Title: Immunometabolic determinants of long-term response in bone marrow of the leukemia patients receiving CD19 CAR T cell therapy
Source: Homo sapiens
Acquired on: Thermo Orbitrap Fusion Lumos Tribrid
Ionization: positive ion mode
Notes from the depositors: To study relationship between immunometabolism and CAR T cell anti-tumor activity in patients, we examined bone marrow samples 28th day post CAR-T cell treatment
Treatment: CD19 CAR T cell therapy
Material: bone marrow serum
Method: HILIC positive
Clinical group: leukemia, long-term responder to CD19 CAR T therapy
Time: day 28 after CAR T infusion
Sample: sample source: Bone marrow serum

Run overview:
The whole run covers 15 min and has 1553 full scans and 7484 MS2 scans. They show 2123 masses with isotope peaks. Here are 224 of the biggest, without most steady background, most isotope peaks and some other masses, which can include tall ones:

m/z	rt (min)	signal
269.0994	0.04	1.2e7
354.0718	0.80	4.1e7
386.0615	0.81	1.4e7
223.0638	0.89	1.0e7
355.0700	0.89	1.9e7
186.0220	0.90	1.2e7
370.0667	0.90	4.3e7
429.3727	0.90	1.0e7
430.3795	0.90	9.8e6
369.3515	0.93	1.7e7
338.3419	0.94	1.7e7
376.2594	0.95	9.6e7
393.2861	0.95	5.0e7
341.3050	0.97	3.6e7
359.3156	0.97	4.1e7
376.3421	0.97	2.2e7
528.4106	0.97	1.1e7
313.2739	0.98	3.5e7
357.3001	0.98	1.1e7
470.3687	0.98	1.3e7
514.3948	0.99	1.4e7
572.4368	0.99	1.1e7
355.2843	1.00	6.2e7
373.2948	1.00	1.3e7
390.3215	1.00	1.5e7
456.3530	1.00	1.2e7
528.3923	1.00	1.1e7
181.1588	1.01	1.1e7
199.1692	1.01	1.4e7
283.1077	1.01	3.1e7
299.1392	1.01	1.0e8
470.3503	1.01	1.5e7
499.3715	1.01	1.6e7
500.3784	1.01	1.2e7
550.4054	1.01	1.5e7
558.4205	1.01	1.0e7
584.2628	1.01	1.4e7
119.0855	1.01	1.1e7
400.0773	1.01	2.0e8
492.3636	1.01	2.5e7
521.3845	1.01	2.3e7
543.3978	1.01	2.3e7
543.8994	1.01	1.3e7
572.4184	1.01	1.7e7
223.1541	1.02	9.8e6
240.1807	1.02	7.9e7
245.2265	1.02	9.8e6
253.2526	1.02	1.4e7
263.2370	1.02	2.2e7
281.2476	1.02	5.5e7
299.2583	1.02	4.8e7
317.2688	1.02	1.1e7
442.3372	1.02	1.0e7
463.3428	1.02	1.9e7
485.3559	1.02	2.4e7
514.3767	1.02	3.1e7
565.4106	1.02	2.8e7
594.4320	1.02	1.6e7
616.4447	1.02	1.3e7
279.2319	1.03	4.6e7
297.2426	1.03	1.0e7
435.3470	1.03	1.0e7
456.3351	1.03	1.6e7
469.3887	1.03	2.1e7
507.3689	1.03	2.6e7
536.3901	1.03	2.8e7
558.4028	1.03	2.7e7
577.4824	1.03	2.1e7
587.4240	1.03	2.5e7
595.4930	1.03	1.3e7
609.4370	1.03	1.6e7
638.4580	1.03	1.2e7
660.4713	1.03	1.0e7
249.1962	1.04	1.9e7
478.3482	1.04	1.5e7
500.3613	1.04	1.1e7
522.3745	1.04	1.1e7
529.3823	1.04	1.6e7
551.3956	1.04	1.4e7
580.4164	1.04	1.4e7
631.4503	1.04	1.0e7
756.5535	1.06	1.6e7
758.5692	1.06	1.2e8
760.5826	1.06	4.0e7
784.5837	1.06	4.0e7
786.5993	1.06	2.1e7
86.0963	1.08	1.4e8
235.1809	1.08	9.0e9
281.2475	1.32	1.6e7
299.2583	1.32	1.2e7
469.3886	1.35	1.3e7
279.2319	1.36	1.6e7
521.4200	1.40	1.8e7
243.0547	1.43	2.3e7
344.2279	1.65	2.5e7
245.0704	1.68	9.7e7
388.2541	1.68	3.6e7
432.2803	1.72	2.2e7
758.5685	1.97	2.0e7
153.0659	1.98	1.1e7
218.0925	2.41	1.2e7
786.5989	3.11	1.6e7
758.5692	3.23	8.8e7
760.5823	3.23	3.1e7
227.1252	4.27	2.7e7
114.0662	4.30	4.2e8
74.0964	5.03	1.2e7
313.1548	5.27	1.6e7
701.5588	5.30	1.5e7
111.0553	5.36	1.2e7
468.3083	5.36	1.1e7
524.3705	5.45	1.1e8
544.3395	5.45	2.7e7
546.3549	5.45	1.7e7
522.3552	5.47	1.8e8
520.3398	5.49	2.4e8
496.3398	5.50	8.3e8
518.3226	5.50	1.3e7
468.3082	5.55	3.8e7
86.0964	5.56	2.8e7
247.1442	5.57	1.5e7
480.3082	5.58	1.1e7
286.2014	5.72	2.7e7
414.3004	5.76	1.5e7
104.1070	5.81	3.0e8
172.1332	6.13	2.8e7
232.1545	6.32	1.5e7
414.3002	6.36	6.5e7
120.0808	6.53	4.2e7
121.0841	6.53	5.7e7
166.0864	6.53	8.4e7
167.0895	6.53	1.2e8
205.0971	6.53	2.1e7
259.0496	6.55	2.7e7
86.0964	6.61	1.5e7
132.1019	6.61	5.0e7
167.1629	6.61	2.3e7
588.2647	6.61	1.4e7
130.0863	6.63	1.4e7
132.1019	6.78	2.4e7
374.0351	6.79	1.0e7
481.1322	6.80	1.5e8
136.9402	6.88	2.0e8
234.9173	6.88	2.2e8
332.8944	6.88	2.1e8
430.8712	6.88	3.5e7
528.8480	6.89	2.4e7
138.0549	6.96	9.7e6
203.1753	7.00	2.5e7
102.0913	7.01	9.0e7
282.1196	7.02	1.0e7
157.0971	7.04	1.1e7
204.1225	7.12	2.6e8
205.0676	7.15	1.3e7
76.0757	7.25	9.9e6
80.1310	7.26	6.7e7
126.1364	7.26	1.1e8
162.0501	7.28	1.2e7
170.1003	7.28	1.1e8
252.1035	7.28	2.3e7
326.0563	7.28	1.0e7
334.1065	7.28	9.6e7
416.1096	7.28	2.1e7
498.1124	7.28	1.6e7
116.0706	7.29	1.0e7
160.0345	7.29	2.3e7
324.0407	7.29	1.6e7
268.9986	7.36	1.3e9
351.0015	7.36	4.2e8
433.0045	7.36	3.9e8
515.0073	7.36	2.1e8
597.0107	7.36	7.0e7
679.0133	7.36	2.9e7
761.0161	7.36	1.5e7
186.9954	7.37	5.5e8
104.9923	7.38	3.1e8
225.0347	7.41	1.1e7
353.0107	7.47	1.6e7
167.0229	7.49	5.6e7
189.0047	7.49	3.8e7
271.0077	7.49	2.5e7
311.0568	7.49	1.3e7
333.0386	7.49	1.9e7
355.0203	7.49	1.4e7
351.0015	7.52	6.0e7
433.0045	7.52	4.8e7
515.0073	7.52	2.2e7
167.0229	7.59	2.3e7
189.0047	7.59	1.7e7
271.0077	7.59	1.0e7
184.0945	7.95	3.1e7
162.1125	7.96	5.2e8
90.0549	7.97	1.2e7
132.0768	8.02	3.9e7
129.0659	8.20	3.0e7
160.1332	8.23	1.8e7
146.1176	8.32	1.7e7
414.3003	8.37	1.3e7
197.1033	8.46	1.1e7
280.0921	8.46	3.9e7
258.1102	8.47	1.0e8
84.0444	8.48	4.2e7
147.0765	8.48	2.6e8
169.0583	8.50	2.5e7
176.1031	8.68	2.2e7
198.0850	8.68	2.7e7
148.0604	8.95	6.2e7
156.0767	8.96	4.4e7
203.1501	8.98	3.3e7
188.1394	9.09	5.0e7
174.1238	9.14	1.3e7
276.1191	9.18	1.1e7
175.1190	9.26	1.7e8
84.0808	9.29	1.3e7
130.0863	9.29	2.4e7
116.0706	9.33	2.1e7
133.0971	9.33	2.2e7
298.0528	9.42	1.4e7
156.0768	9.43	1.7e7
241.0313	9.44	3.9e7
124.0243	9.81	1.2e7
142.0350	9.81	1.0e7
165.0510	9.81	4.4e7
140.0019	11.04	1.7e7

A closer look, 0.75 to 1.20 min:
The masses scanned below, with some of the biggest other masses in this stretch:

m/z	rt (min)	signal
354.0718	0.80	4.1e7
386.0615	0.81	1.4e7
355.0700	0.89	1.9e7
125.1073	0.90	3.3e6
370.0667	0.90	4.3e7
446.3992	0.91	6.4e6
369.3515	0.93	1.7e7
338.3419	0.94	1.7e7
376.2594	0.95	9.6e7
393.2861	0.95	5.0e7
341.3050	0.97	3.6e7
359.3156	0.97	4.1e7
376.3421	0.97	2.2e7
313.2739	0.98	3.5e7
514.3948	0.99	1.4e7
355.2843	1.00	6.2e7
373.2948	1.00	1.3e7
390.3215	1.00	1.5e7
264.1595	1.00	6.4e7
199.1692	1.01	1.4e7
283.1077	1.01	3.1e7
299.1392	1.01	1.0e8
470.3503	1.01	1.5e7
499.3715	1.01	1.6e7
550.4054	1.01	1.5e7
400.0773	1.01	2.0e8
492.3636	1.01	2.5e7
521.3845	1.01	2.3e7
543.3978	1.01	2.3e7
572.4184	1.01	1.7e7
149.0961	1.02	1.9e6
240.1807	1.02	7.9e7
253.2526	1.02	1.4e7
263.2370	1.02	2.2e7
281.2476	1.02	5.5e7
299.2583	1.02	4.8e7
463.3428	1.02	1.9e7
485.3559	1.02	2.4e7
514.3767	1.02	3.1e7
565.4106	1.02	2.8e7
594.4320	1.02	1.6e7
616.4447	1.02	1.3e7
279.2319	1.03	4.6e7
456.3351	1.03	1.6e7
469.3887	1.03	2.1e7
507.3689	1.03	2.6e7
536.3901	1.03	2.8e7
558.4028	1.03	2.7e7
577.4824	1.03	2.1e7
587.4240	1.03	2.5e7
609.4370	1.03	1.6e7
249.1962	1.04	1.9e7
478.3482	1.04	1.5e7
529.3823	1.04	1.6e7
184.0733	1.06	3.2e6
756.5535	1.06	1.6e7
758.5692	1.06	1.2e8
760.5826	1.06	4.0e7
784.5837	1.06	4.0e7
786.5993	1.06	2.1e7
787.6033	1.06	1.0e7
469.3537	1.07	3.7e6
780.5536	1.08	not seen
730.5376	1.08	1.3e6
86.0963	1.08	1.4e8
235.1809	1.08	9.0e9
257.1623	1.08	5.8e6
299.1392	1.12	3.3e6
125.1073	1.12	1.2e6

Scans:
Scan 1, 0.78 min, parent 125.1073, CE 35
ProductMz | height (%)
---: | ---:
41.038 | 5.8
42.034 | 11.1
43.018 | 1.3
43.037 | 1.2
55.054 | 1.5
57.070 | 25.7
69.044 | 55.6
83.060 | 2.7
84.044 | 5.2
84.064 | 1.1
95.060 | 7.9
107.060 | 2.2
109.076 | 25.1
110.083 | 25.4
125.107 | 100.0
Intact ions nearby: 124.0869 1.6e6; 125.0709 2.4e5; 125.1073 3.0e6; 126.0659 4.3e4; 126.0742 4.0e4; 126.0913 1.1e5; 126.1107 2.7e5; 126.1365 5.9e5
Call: Ion formula C7H13N2+; adduct and structure open. (p = 1.00).
Annotated peaks:
- 41.038 = C3H5+ (C4H8N2 lost)
- 42.034 = C2H4N+ (C5H9N lost)
- 57.070 = C4H9+ (C3H4N2 lost)
- 69.044 = C3H5N2+ (C4H8 lost)
- 83.060 = C4H7N2+ (C3H6 lost)
- 95.060 = C5H7N2+ (C2H6 lost)
- 109.076 = C6H9N2+ (CH4 lost)
- 125.107 = precursor

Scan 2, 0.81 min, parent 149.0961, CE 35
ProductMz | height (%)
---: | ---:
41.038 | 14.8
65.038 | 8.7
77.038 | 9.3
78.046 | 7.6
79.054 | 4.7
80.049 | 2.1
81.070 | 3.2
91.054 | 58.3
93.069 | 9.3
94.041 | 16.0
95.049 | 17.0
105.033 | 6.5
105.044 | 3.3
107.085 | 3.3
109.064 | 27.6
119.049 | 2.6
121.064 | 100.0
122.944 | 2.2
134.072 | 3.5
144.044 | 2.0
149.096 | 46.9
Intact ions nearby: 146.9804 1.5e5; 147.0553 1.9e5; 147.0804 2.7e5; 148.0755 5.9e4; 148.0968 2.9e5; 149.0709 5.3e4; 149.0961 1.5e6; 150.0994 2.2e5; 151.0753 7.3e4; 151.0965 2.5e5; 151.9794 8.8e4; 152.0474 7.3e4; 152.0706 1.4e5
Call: Ion formula C10H13O+; adduct and structure open. (p = 1.00).
Annotated peaks:
- 41.038 = C3H5+
- 65.038 = C5H5+ (C5H8O lost)
- 77.038 = C6H5+ (C4H8O lost)
- 79.054 = C6H7+ (C4H6O lost)
- 91.054 = C7H7+ (C3H6O lost)
- 93.069 = C7H9+ (C3H4O lost)
- 94.041 = C6H6O+•
- 95.049 = C6H7O+ (C4H6 lost)
- 105.033 = C7H5O+ (C3H8 lost)
- 109.064 = C7H9O+ (C3H4 lost)
- 121.064 = C8H9O+ (C2H4 lost)
- 149.096 = precursor

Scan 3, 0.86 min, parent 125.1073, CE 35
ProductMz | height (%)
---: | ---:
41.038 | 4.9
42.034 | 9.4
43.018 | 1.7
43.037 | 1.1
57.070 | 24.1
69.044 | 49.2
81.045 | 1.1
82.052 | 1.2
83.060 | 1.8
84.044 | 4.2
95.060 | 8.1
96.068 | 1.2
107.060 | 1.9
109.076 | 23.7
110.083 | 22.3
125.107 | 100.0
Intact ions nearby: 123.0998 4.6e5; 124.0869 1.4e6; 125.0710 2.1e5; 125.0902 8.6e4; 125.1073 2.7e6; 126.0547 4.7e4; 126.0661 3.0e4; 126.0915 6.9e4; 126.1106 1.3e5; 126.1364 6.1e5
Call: Ion formula C7H13N2+; adduct and structure open. (p = 1.00). Class: Azoles.
Annotated peaks:
- 41.038 = C3H5+ (C4H8N2 lost)
- 42.034 = C2H4N+ (C5H9N lost)
- 57.070 = C4H9+ (C3H4N2 lost)
- 69.044 = C3H5N2+ (C4H8 lost)
- 95.060 = C5H7N2+ (C2H6 lost)
- 109.076 = C6H9N2+ (CH4 lost)
- 125.107 = precursor

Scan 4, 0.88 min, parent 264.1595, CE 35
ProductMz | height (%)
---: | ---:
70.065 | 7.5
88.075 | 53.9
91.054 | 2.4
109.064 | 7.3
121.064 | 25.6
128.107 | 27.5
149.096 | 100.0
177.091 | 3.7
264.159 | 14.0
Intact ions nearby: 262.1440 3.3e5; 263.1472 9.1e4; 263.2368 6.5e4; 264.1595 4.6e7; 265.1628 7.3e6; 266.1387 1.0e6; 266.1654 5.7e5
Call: Ion C15H22NO3+, likely [M+H]+ of C15H21NO3; structure open. (p = 0.99). Class: Organooxygen compounds.
Possible structures for C15H21NO3 [M+H]+ (probability):
- 1-(4-methoxyphenyl)-2-methyl-2-morpholin-4-ylpropan-1-one, COc1ccc(C(=O)C(C)(C)N2CCOCC2)cc1 49%
- 1-(3-methoxyphenyl)-2-methyl-2-morpholin-4-ylpropan-1-one, COc1cccc(C(=O)C(C)(C)N2CCOCC2)c1 26%
- other 25%
Annotated peaks:
- 70.065 = C4H8N+
- 88.075 = C4H10NO+
- 109.064 = C7H9O+
- 121.064 = C8H9O+
- 128.107 = C7H14NO+
- 149.096 = C10H13O+
- 264.159 = precursor

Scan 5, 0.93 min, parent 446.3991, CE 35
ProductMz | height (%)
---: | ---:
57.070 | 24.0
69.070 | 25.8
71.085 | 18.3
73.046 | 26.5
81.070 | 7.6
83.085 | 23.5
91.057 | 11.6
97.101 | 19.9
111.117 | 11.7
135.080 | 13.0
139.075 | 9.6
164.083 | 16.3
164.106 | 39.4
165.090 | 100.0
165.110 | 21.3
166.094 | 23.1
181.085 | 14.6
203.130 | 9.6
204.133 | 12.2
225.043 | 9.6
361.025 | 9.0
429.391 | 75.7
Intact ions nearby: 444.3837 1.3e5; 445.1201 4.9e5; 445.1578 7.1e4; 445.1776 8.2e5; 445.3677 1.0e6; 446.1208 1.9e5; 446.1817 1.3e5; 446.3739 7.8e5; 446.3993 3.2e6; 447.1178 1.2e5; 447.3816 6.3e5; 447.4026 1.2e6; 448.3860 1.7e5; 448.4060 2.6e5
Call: Ion formula C29H52NO2+; adduct and structure open. (p = 0.96). Class: Prenol lipids. Another ion of the same compound would help confirm this.
Annotated peaks:
- 57.070 = C4H9+
- 69.070 = C5H9+
- 71.085 = C5H11+
- 81.070 = C6H9+
- 83.085 = C6H11+
- 97.101 = C7H13+
- 111.117 = C8H15+
- 135.080 = C9H11O+
- 139.075 = C8H11O2+
- 164.083 = C10H12O2+•
- 164.106 = C10H14NO+
- 165.090 = C10H13O2+

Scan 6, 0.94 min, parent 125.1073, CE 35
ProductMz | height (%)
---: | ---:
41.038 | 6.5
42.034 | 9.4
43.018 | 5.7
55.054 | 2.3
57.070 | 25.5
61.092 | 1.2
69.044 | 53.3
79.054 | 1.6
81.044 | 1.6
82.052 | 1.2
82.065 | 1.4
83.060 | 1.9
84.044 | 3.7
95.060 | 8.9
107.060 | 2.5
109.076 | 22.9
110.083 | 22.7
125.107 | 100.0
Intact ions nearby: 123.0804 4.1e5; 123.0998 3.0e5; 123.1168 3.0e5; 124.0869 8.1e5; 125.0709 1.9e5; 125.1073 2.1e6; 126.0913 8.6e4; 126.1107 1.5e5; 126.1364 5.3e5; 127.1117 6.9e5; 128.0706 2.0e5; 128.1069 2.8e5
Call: Ion formula C7H13N2+; adduct and structure open. (p = 1.00). Class: Azoles.
Annotated peaks:
- 41.038 = C3H5+ (C4H8N2 lost)
- 42.034 = C2H4N+ (C5H9N lost)
- 55.054 = C4H7+ (C3H6N2 lost)
- 57.070 = C4H9+ (C3H4N2 lost)
- 69.044 = C3H5N2+ (C4H8 lost)
- 95.060 = C5H7N2+ (C2H6 lost)
- 109.076 = C6H9N2+ (CH4 lost)
- 125.107 = precursor

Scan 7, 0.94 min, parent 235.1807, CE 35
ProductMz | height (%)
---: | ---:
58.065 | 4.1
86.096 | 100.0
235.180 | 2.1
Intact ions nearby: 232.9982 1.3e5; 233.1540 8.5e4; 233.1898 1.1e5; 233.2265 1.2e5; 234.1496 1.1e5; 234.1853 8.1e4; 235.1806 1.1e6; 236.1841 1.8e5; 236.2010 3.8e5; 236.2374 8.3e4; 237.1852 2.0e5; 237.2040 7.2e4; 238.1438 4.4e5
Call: Ion C14H23N2O+, likely [M+H]+ of C14H22N2O; structure open. (p = 0.98).
Annotated peaks:
- 58.065 = C3H8N+
- 86.096 = C5H12N+
- 235.180 = precursor

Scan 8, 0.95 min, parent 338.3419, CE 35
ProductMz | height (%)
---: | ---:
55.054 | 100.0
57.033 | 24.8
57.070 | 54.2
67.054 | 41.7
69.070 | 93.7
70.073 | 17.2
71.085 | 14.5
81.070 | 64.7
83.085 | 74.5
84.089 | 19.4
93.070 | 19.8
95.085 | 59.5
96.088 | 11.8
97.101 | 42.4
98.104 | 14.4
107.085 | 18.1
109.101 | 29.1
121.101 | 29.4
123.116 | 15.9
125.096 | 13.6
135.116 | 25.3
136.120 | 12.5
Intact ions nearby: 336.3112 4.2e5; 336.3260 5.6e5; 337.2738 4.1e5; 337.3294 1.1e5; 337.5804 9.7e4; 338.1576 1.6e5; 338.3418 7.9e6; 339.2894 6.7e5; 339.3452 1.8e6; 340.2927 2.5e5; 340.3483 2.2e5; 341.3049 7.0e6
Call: C22H43NO, [M+H]+: FA 22:1 amide or an isomer (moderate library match).
Annotated peaks:
- 55.054 = C4H7+
- 57.033 = C3H5O+
- 57.070 = C4H9+
- 67.054 = C5H7+
- 69.070 = C5H9+
- 71.085 = C5H11+
- 81.070 = C6H9+
- 83.085 = C6H11+
- 93.070 = C7H9+
- 95.085 = C7H11+
- 97.101 = C7H13+
- 107.085 = C8H11+
- 109.101 = C8H13+
- 121.101 = C9H13+
- 123.116 = C9H15+
- 125.096 = C8H13O+
- 135.116 = C10H15+

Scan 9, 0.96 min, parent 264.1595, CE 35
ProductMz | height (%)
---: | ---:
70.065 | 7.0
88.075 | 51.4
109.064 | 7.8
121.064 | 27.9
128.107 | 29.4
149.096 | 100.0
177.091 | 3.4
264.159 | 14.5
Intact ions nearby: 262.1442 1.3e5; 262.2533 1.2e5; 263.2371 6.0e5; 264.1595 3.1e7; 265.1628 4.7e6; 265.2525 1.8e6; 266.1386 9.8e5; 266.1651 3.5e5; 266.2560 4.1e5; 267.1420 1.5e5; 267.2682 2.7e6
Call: Ion C15H22NO3+, likely [M+H]+ of C15H21NO3; structure open. (p = 0.99). Class: Organooxygen compounds.
Possible structures for C15H21NO3 [M+H]+ (probability):
- 1-(4-methoxyphenyl)-2-methyl-2-morpholin-4-ylpropan-1-one, COc1ccc(C(=O)C(C)(C)N2CCOCC2)cc1 49%
- 1-(3-methoxyphenyl)-2-methyl-2-morpholin-4-ylpropan-1-one, COc1cccc(C(=O)C(C)(C)N2CCOCC2)c1 26%
- other 25%
Annotated peaks:
- 70.065 = C4H8N+
- 88.075 = C4H10NO+
- 109.064 = C7H9O+
- 121.064 = C8H9O+
- 128.107 = C7H14NO+
- 149.096 = C10H13O+
- 264.159 = precursor

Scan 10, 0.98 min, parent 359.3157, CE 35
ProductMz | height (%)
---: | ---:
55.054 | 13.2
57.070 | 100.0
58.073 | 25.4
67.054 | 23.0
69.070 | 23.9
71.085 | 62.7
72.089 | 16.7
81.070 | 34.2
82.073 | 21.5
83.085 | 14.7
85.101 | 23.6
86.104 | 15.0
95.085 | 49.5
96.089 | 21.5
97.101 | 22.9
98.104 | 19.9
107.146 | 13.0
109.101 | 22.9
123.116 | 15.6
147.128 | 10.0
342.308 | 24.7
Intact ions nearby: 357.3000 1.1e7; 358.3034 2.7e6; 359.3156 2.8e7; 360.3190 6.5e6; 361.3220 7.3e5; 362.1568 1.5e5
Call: MG 18:0, C21H42O4, [M+H]+ (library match). Branching and the place of the chain on the backbone are not determined.
Annotated peaks:
- 55.054 = C4H7+
- 57.070 = C4H9+
- 67.054 = C5H7+
- 69.070 = C5H9+
- 71.085 = C5H11+
- 81.070 = C6H9+
- 83.085 = C6H11+
- 85.101 = C6H13+
- 95.085 = C7H11+
- 97.101 = C7H13+
- 109.101 = C8H13+
- 123.116 = C9H15+

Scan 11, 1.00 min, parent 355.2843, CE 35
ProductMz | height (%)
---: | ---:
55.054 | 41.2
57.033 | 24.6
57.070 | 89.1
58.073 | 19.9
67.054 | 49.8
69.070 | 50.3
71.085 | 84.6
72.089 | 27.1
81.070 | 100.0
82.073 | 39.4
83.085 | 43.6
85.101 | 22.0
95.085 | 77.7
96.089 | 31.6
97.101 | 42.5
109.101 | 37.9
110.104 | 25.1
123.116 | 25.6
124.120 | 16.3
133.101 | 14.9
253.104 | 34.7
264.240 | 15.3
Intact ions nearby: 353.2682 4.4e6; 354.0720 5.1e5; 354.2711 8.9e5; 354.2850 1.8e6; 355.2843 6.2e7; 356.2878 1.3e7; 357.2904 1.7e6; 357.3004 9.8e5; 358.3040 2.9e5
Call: Ion formula C21H39O4+; adduct and structure open. (p = 0.97).
Annotated peaks:
- 55.054 = C4H7+
- 57.033 = C3H5O+
- 57.070 = C4H9+
- 67.054 = C5H7+
- 69.070 = C5H9+
- 71.085 = C5H11+
- 81.070 = C6H9+
- 83.085 = C6H11+
- 85.101 = C6H13+
- 95.085 = C7H11+
- 97.101 = C7H13+
- 109.101 = C8H13+
- 123.116 = C9H15+
- 133.101 = C10H13+

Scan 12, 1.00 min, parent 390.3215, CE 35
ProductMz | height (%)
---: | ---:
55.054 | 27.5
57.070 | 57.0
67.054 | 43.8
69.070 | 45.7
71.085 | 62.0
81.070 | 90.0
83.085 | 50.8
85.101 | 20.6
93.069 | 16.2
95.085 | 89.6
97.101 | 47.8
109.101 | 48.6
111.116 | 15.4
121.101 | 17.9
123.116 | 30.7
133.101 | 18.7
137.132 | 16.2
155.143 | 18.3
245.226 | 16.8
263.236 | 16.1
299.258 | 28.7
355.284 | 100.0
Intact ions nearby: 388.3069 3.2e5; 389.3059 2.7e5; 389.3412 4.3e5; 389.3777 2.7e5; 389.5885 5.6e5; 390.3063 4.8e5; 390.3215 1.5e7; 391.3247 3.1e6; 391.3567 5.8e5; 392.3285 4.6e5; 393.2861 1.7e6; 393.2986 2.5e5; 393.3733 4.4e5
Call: Tentatively the lipid MG 18:1;O (C21H40O5, [M+NH4]+). (p = 0.68).
Annotated peaks:
- 55.054 = C4H7+
- 57.070 = C4H9+
- 67.054 = C5H7+
- 69.070 = C5H9+
- 71.085 = C5H11+
- 81.070 = C6H9+
- 83.085 = C6H11+
- 85.101 = C6H13+
- 93.069 = C7H9+
- 95.085 = C7H11+
- 97.101 = C7H13+
- 109.101 = C8H13+
- 111.116 = C8H15+
- 121.101 = C9H13+
- 123.116 = C9H15+
- 133.101 = C10H13+
- 137.132 = C10H17+
- 155.143 = C10H19O+
- 245.226 = C18H29+
- 263.236 = C18H31O+
- 299.258 = C18H35O3+ (C3H9NO2 lost)
- 355.284 = C21H39O4+ (H2O + NH3 lost)

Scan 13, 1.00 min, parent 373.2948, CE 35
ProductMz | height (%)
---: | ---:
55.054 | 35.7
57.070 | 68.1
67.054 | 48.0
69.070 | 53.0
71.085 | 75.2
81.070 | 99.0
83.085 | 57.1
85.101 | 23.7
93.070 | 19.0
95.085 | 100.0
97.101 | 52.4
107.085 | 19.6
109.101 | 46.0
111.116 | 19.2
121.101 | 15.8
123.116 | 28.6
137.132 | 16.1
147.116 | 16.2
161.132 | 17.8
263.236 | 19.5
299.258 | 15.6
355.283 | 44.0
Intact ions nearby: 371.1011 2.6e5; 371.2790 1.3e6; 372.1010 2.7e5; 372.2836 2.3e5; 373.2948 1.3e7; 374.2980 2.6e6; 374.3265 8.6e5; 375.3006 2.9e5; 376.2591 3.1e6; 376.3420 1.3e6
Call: Appears at about the same time as scan 12, and together they fit one molecule, C21H40O5, as [M+NH4]+ there and [M+H]+ here. That would make the ion C21H41O5+.
Annotated peaks:
- 55.054 = C4H7+
- 57.070 = C4H9+
- 67.054 = C5H7+
- 69.070 = C5H9+
- 71.085 = C5H11+
- 81.070 = C6H9+
- 83.085 = C6H11+
- 85.101 = C6H13+
- 93.070 = C7H9+
- 95.085 = C7H11+
- 97.101 = C7H13+
- 107.085 = C8H11+
- 109.101 = C8H13+
- 111.116 = C8H15+
- 121.101 = C9H13+
- 123.116 = C9H15+
- 137.132 = C10H17+
- 147.116 = C11H15+
- 161.132 = C12H17+
- 263.236 = C18H31O+
- 299.258 = C18H35O3+ (C3H6O2 lost)
- 355.283 = C21H39O4+ (H2O lost)

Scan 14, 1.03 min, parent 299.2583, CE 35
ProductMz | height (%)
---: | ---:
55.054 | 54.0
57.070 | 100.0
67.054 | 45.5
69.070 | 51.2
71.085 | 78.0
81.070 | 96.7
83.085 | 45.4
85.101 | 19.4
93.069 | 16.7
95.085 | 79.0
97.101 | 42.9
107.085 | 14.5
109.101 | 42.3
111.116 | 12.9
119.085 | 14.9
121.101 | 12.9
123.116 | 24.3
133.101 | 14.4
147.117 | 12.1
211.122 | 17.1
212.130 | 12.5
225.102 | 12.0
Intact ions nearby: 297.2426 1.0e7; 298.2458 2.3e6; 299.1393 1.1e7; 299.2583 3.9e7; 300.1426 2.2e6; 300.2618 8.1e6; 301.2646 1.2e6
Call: Ion formula C18H35O3+; adduct and structure open. (p = 1.00). Class: Fatty Acyls.
Annotated peaks:
- 55.054 = C4H7+
- 57.070 = C4H9+
- 67.054 = C5H7+
- 69.070 = C5H9+
- 71.085 = C5H11+
- 81.070 = C6H9+
- 83.085 = C6H11+
- 85.101 = C6H13+
- 93.069 = C7H9+
- 95.085 = C7H11+
- 97.101 = C7H13+
- 107.085 = C8H11+
- 109.101 = C8H13+
- 111.116 = C8H15+
- 119.085 = C9H11+
- 121.101 = C9H13+
- 123.116 = C9H15+
- 133.101 = C10H13+
- 147.117 = C11H15+

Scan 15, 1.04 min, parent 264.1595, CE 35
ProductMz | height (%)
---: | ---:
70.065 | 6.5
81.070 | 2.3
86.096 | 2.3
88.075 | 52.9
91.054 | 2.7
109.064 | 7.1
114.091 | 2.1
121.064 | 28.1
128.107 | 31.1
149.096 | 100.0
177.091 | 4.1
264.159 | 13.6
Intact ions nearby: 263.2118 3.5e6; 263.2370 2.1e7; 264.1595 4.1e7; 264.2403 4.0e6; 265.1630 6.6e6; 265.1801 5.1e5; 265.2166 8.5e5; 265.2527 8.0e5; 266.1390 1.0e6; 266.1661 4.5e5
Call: Ion formula C15H22NO3+; adduct and structure open. (p = 1.00). Class: Organooxygen compounds.
Annotated peaks:
- 70.065 = C4H8N+
- 88.075 = C4H10NO+
- 109.064 = C7H9O+
- 121.064 = C8H9O+
- 128.107 = C7H14NO+
- 149.096 = C10H13O+
- 177.091 = C11H13O2+ (C4H9NO lost)
- 264.159 = precursor

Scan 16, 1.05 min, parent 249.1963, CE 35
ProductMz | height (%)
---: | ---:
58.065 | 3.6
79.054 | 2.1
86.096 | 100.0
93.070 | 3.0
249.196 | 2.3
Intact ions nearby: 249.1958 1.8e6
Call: Tentatively Trimecaine, CCN(CC)CC(=O)Nc1c(C)cc(C)cc1C (C15H24N2O, [M+H]+). (p = 0.69).
Possible structures for C15H24N2O [M+H]+ (probability):
- Trimecaine, CCN(CC)CC(=O)Nc1c(C)cc(C)cc1C 69%
- other 31%
Annotated peaks:
- 86.096 = C5H12N+
- 249.196 = precursor

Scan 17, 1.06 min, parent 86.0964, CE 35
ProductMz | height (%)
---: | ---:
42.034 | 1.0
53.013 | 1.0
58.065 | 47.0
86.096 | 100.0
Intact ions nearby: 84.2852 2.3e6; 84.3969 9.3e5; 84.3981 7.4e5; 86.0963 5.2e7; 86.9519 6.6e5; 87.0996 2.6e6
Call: Appears at about the same time as scan 7, which has this ion among its fragments, so it may be a piece broken off in the ion source. From this scan alone: Ion formula C5H12N+; adduct and structure open. Possibly formed in the source. (p = 0.99).
Annotated peaks:
- 58.065 = C3H8N+ (C2H4 lost)
- 86.096 = precursor

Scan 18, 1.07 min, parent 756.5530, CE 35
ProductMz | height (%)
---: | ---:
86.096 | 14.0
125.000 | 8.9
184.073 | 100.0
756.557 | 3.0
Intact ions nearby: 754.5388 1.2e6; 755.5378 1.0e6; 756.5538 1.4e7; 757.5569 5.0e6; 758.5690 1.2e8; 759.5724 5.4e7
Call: Lipid PC 34:3 (C42H78NO8P, [M+H]+); chains and positions are not fixed. (p = 0.97).
Annotated peaks:
- 86.096 = C5H12N+
- 125.000 = C2H6O4P+
- 184.073 = C5H15NO4P+
- 756.557 = precursor

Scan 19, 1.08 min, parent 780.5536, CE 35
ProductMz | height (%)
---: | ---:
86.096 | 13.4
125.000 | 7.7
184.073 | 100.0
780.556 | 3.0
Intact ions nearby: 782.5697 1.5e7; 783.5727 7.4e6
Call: Ion formula C42H80NNaO8P+; adduct and structure open. Another ion of the same compound would help confirm this. (p = 0.98).
Annotated peaks:
- 86.096 = C5H12N+
- 780.556 = precursor

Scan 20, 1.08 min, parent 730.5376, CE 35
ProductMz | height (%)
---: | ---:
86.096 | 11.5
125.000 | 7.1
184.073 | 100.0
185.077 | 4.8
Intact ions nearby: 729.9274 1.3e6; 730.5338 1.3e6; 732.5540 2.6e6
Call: Ion formula C40H77NO8P+; adduct and structure open. (p = 1.00). Class: Glycerophospholipids.
Annotated peaks:
- 86.096 = C5H12N+
- 125.000 = C2H6O4P+
- 184.073 = C5H15NO4P+

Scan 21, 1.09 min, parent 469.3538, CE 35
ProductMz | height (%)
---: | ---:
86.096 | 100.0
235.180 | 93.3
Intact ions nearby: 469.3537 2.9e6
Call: Comes out with scan 7, and the two masses fit one molecule, C14H22N2O, as [M+H]+ there and [2M+H]+ here. That would make the ion C28H45N4O2+.
Annotated peaks:
- 86.096 = C5H12N+
- 235.180 = C14H23N2O+

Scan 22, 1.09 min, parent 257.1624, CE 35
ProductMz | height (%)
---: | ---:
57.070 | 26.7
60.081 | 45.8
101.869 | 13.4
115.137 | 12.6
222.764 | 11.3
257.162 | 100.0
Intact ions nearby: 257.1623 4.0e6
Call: Appears at about the same time as scan 7, and together they fit one molecule, C14H22N2O, as [M+H]+ there and [M+Na]+ here. That would make the ion C14H22N2NaO+.
Annotated peaks:
- 57.070 = C4H9+
- 60.081 = C3H10N+
- 257.162 = precursor

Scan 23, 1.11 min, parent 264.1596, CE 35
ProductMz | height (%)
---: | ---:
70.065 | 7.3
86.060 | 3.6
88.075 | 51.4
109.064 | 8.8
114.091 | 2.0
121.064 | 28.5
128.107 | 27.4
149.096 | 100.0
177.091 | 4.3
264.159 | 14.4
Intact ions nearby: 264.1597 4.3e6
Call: Ion formula C15H22NO3+; adduct and structure open. (p = 1.00). Class: Organooxygen compounds.
Annotated peaks:
- 70.065 = C4H8N+
- 88.075 = C4H10NO+
- 109.064 = C7H9O+
- 121.064 = C8H9O+
- 128.107 = C7H14NO+
- 149.096 = C10H13O+
- 177.091 = C11H13O2+ (C4H9NO lost)
- 264.159 = precursor

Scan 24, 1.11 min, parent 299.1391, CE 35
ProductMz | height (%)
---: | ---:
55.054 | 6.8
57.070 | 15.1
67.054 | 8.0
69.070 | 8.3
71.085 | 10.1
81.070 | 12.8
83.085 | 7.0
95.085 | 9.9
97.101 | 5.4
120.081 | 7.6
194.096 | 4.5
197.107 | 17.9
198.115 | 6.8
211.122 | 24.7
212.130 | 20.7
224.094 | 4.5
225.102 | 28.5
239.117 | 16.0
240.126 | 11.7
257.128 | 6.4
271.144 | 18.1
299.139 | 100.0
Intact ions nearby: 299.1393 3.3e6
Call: Ion formula C17H19N2O3+; adduct and structure open. (p = 0.99).
Annotated peaks:
- 55.054 = C4H7+
- 57.070 = C4H9+
- 67.054 = C5H7+
- 69.070 = C5H9+
- 71.085 = C5H11+
- 81.070 = C6H9+
- 83.085 = C6H11+
- 95.085 = C7H11+
- 97.101 = C7H13+
- 120.081 = C8H10N+
- 194.096 = C14H12N+
- 197.107 = C13H13N2+
- 198.115 = C13H14N2+•
- 211.122 = C14H15N2+ (C3H4O3 lost)
- 212.130 = C14H16N2+•
- 224.094 = C14H12N2O+•
- 225.102 = C14H13N2O+ (C3H6O2 lost)
- 239.117 = C15H15N2O+ (C2H4O2 lost)
- 240.126 = C15H16N2O+•
- 257.128 = C15H17N2O2+ (C2H2O lost)
- 271.144 = C16H19N2O2+ (CO lost)
- 299.139 = precursor

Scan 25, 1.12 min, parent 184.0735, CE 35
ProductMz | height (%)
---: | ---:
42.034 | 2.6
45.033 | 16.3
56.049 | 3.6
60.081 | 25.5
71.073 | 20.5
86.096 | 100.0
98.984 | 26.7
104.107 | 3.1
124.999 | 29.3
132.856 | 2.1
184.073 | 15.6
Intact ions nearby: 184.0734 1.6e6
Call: Ion formula C5H15NO4P+; adduct and structure open. Possibly formed in the source. (p = 1.00).
Annotated peaks:
- 45.033 = C2H5O+
- 60.081 = C3H10N+
- 86.096 = C5H12N+ (H3PO4 lost)
- 98.984 = H4O4P+ (C5H11N lost)
- 124.999 = C2H6O4P+ (C3H9N lost)
- 184.073 = precursor

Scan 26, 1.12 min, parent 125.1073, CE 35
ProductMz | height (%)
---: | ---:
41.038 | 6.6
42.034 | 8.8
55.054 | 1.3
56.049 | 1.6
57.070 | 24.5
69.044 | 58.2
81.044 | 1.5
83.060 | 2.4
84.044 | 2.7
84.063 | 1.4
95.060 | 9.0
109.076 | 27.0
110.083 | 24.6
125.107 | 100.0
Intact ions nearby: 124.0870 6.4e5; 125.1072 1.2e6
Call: Ion formula C7H13N2+; adduct and structure open. (p = 1.00). Class: Azoles.
Annotated peaks:
- 41.038 = C3H5+ (C4H8N2 lost)
- 42.034 = C2H4N+ (C5H9N lost)
- 57.070 = C4H9+ (C3H4N2 lost)
- 69.044 = C3H5N2+ (C4H8 lost)
- 83.060 = C4H7N2+ (C3H6 lost)
- 95.060 = C5H7N2+ (C2H6 lost)
- 109.076 = C6H9N2+ (CH4 lost)
- 125.107 = precursor

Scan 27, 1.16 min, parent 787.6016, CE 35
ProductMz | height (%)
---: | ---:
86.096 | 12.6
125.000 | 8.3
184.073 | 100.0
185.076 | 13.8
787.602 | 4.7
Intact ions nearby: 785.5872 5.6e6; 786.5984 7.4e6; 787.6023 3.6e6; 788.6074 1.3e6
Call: Ion formula C44H85NO8P+; adduct and structure open. (p = 0.92) Class: Glycerophospholipids. The selected precursor is its M+1 isotope peak.

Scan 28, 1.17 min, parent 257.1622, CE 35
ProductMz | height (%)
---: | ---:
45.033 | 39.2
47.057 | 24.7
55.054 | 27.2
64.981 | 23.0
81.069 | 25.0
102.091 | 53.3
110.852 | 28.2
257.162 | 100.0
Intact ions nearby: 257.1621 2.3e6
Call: This mass peaks at the same time as that of scan 7, and together they fit one molecule, C14H22N2O, as [M+H]+ there and [M+Na]+ here. That would make the ion C14H22N2NaO+.
Annotated peaks:
- 45.033 = C2H5O+
- 55.054 = C4H7+
- 81.069 = C6H9+
- 102.091 = C5H12NO+
- 257.162 = precursor

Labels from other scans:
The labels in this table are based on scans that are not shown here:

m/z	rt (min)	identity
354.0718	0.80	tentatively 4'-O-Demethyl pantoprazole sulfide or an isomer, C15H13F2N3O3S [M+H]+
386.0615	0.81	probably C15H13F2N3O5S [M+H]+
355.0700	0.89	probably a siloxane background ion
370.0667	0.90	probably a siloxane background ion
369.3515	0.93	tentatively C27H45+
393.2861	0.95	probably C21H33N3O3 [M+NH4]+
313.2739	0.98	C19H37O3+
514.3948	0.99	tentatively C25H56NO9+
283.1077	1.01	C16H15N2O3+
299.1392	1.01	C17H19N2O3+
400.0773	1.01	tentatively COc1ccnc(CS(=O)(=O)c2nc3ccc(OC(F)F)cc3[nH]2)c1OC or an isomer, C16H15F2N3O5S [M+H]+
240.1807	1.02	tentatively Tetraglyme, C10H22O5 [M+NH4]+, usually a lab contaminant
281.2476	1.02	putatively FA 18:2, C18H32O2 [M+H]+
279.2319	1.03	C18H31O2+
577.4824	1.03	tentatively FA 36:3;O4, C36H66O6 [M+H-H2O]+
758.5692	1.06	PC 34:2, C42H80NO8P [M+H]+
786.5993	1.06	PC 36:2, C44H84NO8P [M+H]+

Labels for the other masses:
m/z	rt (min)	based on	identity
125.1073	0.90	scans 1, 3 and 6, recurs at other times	C7H13N2+ (perhaps background, or a peak's tail)
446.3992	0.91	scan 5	probably C29H52NO2+
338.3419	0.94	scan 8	tentatively FA 22:1 amide or an isomer, C22H43NO [M+H]+, usually a lab contaminant
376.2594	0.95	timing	probably [M+H]+ of the molecule that gives 393.2861 (C21H33N3O3)
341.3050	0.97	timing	probably [M+H-H2O]+ of the molecule that gives 359.3156 (putatively MG 18:0)
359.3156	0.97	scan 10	putatively MG 18:0, C21H42O4 [M+H]+
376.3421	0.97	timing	probably [M+NH4]+ of the molecule that gives 359.3156 (putatively MG 18:0)
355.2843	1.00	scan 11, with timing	probably [M+H-H2O]+ of the molecule that gives 390.3215 (tentatively MG 18:1;O)
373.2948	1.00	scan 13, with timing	probably [M+H]+ of the molecule that gives 390.3215 (tentatively MG 18:1;O)
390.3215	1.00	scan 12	tentatively MG 18:1;O, C21H40O5 [M+NH4]+
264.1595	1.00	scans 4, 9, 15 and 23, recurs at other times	probably C15H21NO3 [M+H]+ (perhaps background, or a peak's tail)
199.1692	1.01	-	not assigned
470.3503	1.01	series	likely an ethoxylated polymer, in a series with steps of C2H4O
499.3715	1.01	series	likely an ethoxylated polymer, in a series with steps of C2H4O
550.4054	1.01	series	likely an ethoxylated polymer, in a series with steps of C2H4O
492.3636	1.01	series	likely an ethoxylated polymer, in a series with steps of C2H4O
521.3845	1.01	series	likely an ethoxylated polymer, in a series with steps of C2H4O
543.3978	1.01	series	likely an ethoxylated polymer, in a series with steps of C2H4O
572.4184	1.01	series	likely an ethoxylated polymer, in a series with steps of C2H4O
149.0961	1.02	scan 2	C10H13O+
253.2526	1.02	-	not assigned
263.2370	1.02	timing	probably [M+H-H2O]+ of the molecule that gives 281.2476 (putatively FA 18:2)
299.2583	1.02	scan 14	C18H35O3+
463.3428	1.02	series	likely an ethoxylated polymer, in a series with steps of C2H4O
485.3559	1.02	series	likely an ethoxylated polymer, in a series with steps of C2H4O
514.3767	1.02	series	likely an ethoxylated polymer, in a series with steps of C2H4O
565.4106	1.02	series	likely an ethoxylated polymer, in a series with steps of C2H4O
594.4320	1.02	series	likely an ethoxylated polymer, in a series with steps of C2H4O
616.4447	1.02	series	likely an ethoxylated polymer, in a series with steps of C2H4O
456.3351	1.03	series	likely an ethoxylated polymer, in a series with steps of C2H4O
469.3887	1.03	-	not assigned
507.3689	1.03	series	likely an ethoxylated polymer, in a series with steps of C2H4O
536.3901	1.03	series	likely an ethoxylated polymer, in a series with steps of C2H4O
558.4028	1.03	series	likely an ethoxylated polymer, in a series with steps of C2H4O
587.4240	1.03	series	likely an ethoxylated polymer, in a series with steps of C2H4O
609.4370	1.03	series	likely an ethoxylated polymer, in a series with steps of C2H4O
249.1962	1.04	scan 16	tentatively Trimecaine, C15H24N2O [M+H]+
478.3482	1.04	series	likely an ethoxylated polymer, in a series with steps of C2H4O
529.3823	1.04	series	likely an ethoxylated polymer, in a series with steps of C2H4O
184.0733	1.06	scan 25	C5H15NO4P+
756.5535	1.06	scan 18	PC 34:3, C42H78NO8P [M+H]+
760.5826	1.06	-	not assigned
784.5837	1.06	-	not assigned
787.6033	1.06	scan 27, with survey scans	probably an isotope peak of 786.5993
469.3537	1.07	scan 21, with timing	probably [2M+H]+ of the molecule that gives 235.1809 (C14H22N2O)
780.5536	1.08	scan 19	probably C42H80NNaO8P+ (not in the survey scan, so doubtful)
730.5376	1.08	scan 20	C40H77NO8P+
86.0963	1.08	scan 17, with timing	C5H12N+, probably an in-source fragment of the molecule that gives 235.1809 (C14H22N2O)
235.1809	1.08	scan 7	probably C14H22N2O [M+H]+
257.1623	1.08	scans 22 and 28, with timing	probably [M+Na]+ of the molecule that gives 235.1809 (C14H22N2O)
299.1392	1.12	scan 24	C17H19N2O3+
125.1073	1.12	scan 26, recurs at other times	C7H13N2+ (perhaps background, or a peak's tail)

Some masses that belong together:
- At 0.95 min, 2 masses probably come from one molecule, C21H33N3O3: 393.2861 [M+NH4]+ and 376.2594 [M+H]+.
- At 0.97 min, 3 masses probably come from one molecule, putatively MG 18:0 (C21H42O4): 359.3156 [M+H]+, 376.3421 [M+NH4]+ and 341.3050 [M+H-H2O]+.
- At 1.00 min, 3 masses probably come from one molecule, tentatively MG 18:1;O (C21H40O5): 390.3215 [M+NH4]+, 373.2948 [M+H]+ and 355.2843 [M+H-H2O]+.
- At 1.02 min, 2 masses probably come from one molecule, putatively FA 18:2 (C18H32O2): 281.2476 [M+H]+ and 263.2370 [M+H-H2O]+.
- At 1.08 min, 4 masses probably come from one molecule, C14H22N2O: 235.1809 [M+H]+, 257.1623 [M+Na]+, 469.3537 [2M+H]+ and 86.0963 fragment.